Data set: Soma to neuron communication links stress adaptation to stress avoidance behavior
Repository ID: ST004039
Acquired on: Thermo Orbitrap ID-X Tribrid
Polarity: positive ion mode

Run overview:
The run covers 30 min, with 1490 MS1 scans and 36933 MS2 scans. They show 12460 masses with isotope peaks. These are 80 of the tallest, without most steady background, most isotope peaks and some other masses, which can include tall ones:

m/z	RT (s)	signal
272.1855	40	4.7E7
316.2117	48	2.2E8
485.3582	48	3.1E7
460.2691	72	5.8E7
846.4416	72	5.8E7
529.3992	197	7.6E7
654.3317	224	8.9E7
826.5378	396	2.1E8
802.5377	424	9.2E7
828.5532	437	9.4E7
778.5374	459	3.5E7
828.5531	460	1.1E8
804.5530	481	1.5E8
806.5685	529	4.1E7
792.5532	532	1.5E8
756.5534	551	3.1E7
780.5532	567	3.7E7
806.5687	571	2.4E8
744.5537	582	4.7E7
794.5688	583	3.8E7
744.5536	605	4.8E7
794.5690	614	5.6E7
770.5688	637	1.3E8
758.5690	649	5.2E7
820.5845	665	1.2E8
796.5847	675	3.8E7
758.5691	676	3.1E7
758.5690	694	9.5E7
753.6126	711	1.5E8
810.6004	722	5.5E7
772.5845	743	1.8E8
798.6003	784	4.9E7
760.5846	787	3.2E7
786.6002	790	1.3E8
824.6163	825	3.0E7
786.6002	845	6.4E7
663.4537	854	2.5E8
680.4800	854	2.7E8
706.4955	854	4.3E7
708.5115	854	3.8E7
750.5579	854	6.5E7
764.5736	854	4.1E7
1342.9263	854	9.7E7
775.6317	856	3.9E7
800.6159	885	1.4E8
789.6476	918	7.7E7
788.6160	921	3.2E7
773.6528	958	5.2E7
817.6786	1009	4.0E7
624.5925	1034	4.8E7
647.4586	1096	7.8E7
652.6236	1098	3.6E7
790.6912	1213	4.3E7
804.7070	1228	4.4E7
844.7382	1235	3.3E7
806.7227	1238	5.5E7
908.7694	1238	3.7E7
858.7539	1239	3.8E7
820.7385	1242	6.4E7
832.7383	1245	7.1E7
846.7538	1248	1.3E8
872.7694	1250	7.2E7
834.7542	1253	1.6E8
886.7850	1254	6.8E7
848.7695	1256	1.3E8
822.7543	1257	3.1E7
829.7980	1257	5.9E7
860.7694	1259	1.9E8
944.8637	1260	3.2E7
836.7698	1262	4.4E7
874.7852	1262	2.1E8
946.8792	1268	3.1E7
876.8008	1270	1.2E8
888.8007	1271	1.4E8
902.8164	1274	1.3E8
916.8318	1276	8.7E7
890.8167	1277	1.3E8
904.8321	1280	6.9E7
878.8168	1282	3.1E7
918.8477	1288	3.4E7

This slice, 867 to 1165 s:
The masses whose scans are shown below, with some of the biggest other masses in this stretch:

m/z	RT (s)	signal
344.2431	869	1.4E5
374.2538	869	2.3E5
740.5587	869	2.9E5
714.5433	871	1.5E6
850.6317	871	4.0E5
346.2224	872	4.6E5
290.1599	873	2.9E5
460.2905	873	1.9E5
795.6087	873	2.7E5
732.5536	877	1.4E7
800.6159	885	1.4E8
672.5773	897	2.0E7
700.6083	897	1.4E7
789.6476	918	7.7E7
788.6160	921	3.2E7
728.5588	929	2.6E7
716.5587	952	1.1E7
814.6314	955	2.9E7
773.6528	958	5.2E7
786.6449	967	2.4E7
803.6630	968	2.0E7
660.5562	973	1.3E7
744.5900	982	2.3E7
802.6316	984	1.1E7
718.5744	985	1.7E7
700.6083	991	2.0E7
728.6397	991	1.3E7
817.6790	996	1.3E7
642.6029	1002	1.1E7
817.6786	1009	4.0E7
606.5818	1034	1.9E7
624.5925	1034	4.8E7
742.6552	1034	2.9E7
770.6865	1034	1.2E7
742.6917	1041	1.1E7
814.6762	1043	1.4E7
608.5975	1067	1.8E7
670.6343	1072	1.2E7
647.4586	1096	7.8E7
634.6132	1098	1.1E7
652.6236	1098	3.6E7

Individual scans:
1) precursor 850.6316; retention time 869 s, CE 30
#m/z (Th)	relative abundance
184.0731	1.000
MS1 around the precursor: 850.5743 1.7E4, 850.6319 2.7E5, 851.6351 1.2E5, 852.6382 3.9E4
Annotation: Composition C49H89NO8P+; not identified further. Likely class: Glycerophospholipids.
Fragment ions: 184.0731 = C5H15NO4P+

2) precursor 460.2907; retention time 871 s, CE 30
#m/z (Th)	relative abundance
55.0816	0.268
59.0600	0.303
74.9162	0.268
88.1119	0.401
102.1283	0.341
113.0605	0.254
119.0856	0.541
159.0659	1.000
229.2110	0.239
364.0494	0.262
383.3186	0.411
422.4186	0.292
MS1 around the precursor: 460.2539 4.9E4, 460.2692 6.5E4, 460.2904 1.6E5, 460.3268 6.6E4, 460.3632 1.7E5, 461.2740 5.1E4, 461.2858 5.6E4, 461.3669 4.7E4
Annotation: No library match. No formula scored well. Fragments with one fitting formula: 159.0659 C8H7N4+, 119.0856 C9H11+, 88.1119 C5H14N+, 59.0600 C2H7N2+. The spectrum may be mixed.

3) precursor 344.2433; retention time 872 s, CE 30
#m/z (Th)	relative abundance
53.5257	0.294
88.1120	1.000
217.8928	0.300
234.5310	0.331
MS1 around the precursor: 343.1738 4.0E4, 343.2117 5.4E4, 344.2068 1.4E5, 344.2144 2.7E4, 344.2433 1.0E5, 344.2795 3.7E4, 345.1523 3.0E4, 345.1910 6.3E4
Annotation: Best ion formula, uncertain: C18H34NO5+. A better scan would help confirm this. The spectrum may be mixed.
Fragment ions: 88.1120 = C5H14N+

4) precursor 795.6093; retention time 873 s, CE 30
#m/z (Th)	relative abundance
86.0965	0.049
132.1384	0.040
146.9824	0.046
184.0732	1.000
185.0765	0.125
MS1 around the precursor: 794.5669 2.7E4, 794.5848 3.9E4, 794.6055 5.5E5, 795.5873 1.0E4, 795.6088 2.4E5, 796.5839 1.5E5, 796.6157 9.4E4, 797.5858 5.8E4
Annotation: Likely the lipid PC O-38:5 (C46H84NO7P, [M+H]+). What was isolated is the M+1 isotope of that ion.

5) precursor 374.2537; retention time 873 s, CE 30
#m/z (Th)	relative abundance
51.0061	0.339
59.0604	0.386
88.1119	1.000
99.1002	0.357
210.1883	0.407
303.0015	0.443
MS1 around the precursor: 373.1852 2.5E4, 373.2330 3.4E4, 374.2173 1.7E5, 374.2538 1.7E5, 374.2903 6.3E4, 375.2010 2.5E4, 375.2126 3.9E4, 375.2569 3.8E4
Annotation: Best ion formula, uncertain: C19H36NO6+. A better scan would help confirm this. Much of the strong signal is not assigned to this ion. The spectrum may be mixed.

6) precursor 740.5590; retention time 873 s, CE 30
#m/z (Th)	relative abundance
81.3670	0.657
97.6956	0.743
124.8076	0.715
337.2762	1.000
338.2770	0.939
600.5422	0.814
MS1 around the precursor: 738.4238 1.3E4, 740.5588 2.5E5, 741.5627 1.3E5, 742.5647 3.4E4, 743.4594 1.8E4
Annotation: Best ion formula, uncertain: C42H79NO7P+. Much of the strong signal is not assigned to this ion.

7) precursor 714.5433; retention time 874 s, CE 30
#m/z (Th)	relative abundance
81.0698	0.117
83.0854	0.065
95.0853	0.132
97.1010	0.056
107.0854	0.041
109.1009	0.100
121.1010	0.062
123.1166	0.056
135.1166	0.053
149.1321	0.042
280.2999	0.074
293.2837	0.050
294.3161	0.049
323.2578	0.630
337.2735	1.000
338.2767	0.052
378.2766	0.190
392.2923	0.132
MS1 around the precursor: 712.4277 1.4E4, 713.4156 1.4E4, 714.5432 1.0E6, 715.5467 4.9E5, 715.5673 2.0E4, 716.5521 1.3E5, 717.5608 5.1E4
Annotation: Likely formula C40H76NO7P ([M+H]+, ion C40H77NO7P+).
Fragment ions: 81.0698 = C6H9+; 83.0854 = C6H11+; 95.0853 = C7H11+; 97.1010 = C7H13+; 107.0854 = C8H11+; 109.1009 = C8H13+; 121.1010 = C9H13+; 123.1166 = C9H15+; 135.1166 = C10H15+; 149.1321 = C11H17+; 280.2999 = C19H38N+; 293.2837 = C20H37O+; 323.2578 = C20H35O3+; 337.2735 = C21H37O3+; 378.2766 = C19H41NO4P+; 392.2923 = C20H43NO4P+

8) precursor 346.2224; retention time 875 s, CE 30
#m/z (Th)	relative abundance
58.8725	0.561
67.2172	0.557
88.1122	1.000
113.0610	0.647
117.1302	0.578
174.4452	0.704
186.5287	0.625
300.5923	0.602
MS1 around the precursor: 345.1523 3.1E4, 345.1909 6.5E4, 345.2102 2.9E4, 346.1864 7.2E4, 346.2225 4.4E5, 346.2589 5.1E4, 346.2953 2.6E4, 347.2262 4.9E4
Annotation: Best ion formula, uncertain: C17H32NO6+. A better scan would help confirm this. Much of the strong signal is not assigned to this ion.

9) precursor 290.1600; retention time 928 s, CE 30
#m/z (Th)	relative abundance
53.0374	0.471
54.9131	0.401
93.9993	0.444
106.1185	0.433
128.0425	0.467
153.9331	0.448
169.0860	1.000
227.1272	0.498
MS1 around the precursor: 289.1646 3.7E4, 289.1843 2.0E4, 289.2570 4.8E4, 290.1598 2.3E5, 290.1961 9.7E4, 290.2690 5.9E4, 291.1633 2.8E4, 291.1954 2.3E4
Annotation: Composition C13H24NO6+; not identified further. A better scan would help confirm this.

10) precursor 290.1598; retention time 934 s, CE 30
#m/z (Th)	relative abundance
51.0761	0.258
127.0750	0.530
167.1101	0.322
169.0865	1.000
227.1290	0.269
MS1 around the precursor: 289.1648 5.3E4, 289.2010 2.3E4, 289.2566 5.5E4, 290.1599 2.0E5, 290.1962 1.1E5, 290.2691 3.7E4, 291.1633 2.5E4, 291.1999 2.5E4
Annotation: Likely formula C13H20O6 ([M+NH4]+, ion C13H24NO6+). A better scan would help confirm this.
Fragment ions: 127.0750 = C7H11O2+; 169.0865 = C9H13O3+

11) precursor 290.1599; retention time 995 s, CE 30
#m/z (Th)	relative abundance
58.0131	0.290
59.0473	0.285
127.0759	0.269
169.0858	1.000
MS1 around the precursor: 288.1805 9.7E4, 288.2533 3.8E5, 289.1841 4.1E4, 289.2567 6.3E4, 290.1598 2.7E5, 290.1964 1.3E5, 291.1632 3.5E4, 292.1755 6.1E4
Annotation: Likely formula C13H20O6 ([M+NH4]+, ion C13H24NO6+). A better scan would help confirm this.
Fragment ions: 127.0759 = C7H11O2+; 169.0858 = C9H13O3+

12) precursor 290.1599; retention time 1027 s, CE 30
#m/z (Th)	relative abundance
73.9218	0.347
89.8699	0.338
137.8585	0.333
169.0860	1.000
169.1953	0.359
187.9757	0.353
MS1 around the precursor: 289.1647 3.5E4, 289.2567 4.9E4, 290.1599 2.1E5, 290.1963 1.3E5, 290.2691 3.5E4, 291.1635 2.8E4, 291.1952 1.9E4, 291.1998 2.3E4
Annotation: Composition C13H24NO6+; not identified further. A better scan would help confirm this. Much of the strong signal is not assigned to this ion.

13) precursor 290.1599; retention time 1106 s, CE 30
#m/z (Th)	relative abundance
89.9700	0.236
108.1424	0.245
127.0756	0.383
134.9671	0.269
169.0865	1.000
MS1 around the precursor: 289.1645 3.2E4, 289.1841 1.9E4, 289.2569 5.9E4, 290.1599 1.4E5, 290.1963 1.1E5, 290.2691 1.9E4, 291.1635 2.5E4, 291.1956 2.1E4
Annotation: Best ion formula, uncertain: C13H24NO6+. A better scan would help confirm this. The spectrum may be mixed.
Structure candidates for C13H23NO6 [M+H]+, most likely first: diethyl 2-[(2S)-4-methyl-1-nitropentan-2-yl]propanedioate, CCOC(=O)C(C(=O)OCC)C(CC(C)C)C[N+](=O)[O-] (0.13); something else (0.87)
Fragment ions: 127.0756 = C7H11O2+; 169.0865 = C9H13O3+

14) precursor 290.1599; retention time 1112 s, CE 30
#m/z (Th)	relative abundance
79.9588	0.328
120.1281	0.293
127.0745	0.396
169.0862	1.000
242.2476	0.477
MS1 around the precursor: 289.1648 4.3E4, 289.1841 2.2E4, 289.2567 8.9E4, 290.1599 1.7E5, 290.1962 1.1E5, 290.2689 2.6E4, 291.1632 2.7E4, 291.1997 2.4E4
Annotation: Composition C13H24NO6+; not identified further. A better scan would help confirm this.
Fragment ions: 127.0745 = C7H11O2+; 169.0862 = C9H13O3+

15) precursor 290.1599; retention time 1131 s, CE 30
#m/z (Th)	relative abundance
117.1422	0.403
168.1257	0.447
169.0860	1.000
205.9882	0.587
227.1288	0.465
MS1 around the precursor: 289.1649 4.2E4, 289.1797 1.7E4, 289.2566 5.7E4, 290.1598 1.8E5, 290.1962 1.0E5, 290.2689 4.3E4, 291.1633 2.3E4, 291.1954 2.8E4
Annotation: Best ion formula, uncertain: C13H24NO6+. A better scan would help confirm this.

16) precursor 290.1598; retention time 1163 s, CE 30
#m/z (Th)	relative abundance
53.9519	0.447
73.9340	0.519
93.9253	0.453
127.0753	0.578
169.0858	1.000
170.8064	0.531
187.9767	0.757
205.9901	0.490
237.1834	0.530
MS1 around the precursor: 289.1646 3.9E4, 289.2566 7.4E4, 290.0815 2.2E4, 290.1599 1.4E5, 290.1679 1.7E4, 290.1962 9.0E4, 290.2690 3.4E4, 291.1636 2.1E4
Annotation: Best ion formula, uncertain: C13H24NO6+. A better scan would help confirm this. Much of the strong signal is not assigned to this ion. The spectrum may be mixed.

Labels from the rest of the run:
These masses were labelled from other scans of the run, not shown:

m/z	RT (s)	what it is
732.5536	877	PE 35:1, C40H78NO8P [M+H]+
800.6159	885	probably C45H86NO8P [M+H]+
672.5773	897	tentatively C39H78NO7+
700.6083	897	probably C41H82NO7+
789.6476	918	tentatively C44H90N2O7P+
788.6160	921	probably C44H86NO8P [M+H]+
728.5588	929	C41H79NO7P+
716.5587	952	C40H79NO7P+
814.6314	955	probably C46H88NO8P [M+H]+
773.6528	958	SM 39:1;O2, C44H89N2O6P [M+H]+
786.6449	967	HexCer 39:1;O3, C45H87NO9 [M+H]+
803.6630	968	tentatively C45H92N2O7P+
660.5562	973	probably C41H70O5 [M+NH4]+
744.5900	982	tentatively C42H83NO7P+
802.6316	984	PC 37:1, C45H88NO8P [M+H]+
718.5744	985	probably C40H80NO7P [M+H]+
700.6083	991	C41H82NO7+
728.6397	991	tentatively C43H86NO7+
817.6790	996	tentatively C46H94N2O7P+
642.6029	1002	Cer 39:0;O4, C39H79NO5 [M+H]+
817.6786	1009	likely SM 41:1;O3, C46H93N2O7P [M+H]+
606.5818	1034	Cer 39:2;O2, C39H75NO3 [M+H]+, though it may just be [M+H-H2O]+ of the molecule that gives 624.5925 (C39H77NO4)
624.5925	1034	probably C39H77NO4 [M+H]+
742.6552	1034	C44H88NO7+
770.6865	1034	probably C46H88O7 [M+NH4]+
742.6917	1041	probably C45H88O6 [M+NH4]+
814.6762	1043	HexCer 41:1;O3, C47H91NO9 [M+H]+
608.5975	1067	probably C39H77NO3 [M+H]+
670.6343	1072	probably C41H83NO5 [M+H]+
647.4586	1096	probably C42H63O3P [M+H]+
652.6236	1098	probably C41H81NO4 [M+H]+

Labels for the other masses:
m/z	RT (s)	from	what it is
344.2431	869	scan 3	tentatively C18H34NO5+ (the spectrum may be mixed)
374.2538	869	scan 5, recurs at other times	tentatively C19H36NO6+ (the spectrum may be mixed) (perhaps background, or a peak's tail)
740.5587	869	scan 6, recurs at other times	tentatively C42H79NO7P+ (the spectrum may be mixed) (perhaps background, or a peak's tail)
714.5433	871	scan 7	probably C40H76NO7P [M+H]+
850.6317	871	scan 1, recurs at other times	C49H89NO8P+ (perhaps background, or a peak's tail)
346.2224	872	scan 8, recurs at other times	tentatively C17H32NO6+ (the spectrum may be mixed) (perhaps background, or a peak's tail)
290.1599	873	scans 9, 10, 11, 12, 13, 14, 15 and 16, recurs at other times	probably C13H20O6 [M+NH4]+ (perhaps background, or a peak's tail)
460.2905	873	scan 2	unknown
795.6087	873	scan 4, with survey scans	probably an isotope peak of 794.6055
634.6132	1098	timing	probably [M+H-H2O]+ of the molecule that gives 652.6236 (C41H81NO4)

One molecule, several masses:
- At 1098 s, 2 masses probably come from one molecule, C41H81NO4: 652.6236 [M+H]+ and 634.6132 [M+H-H2O]+.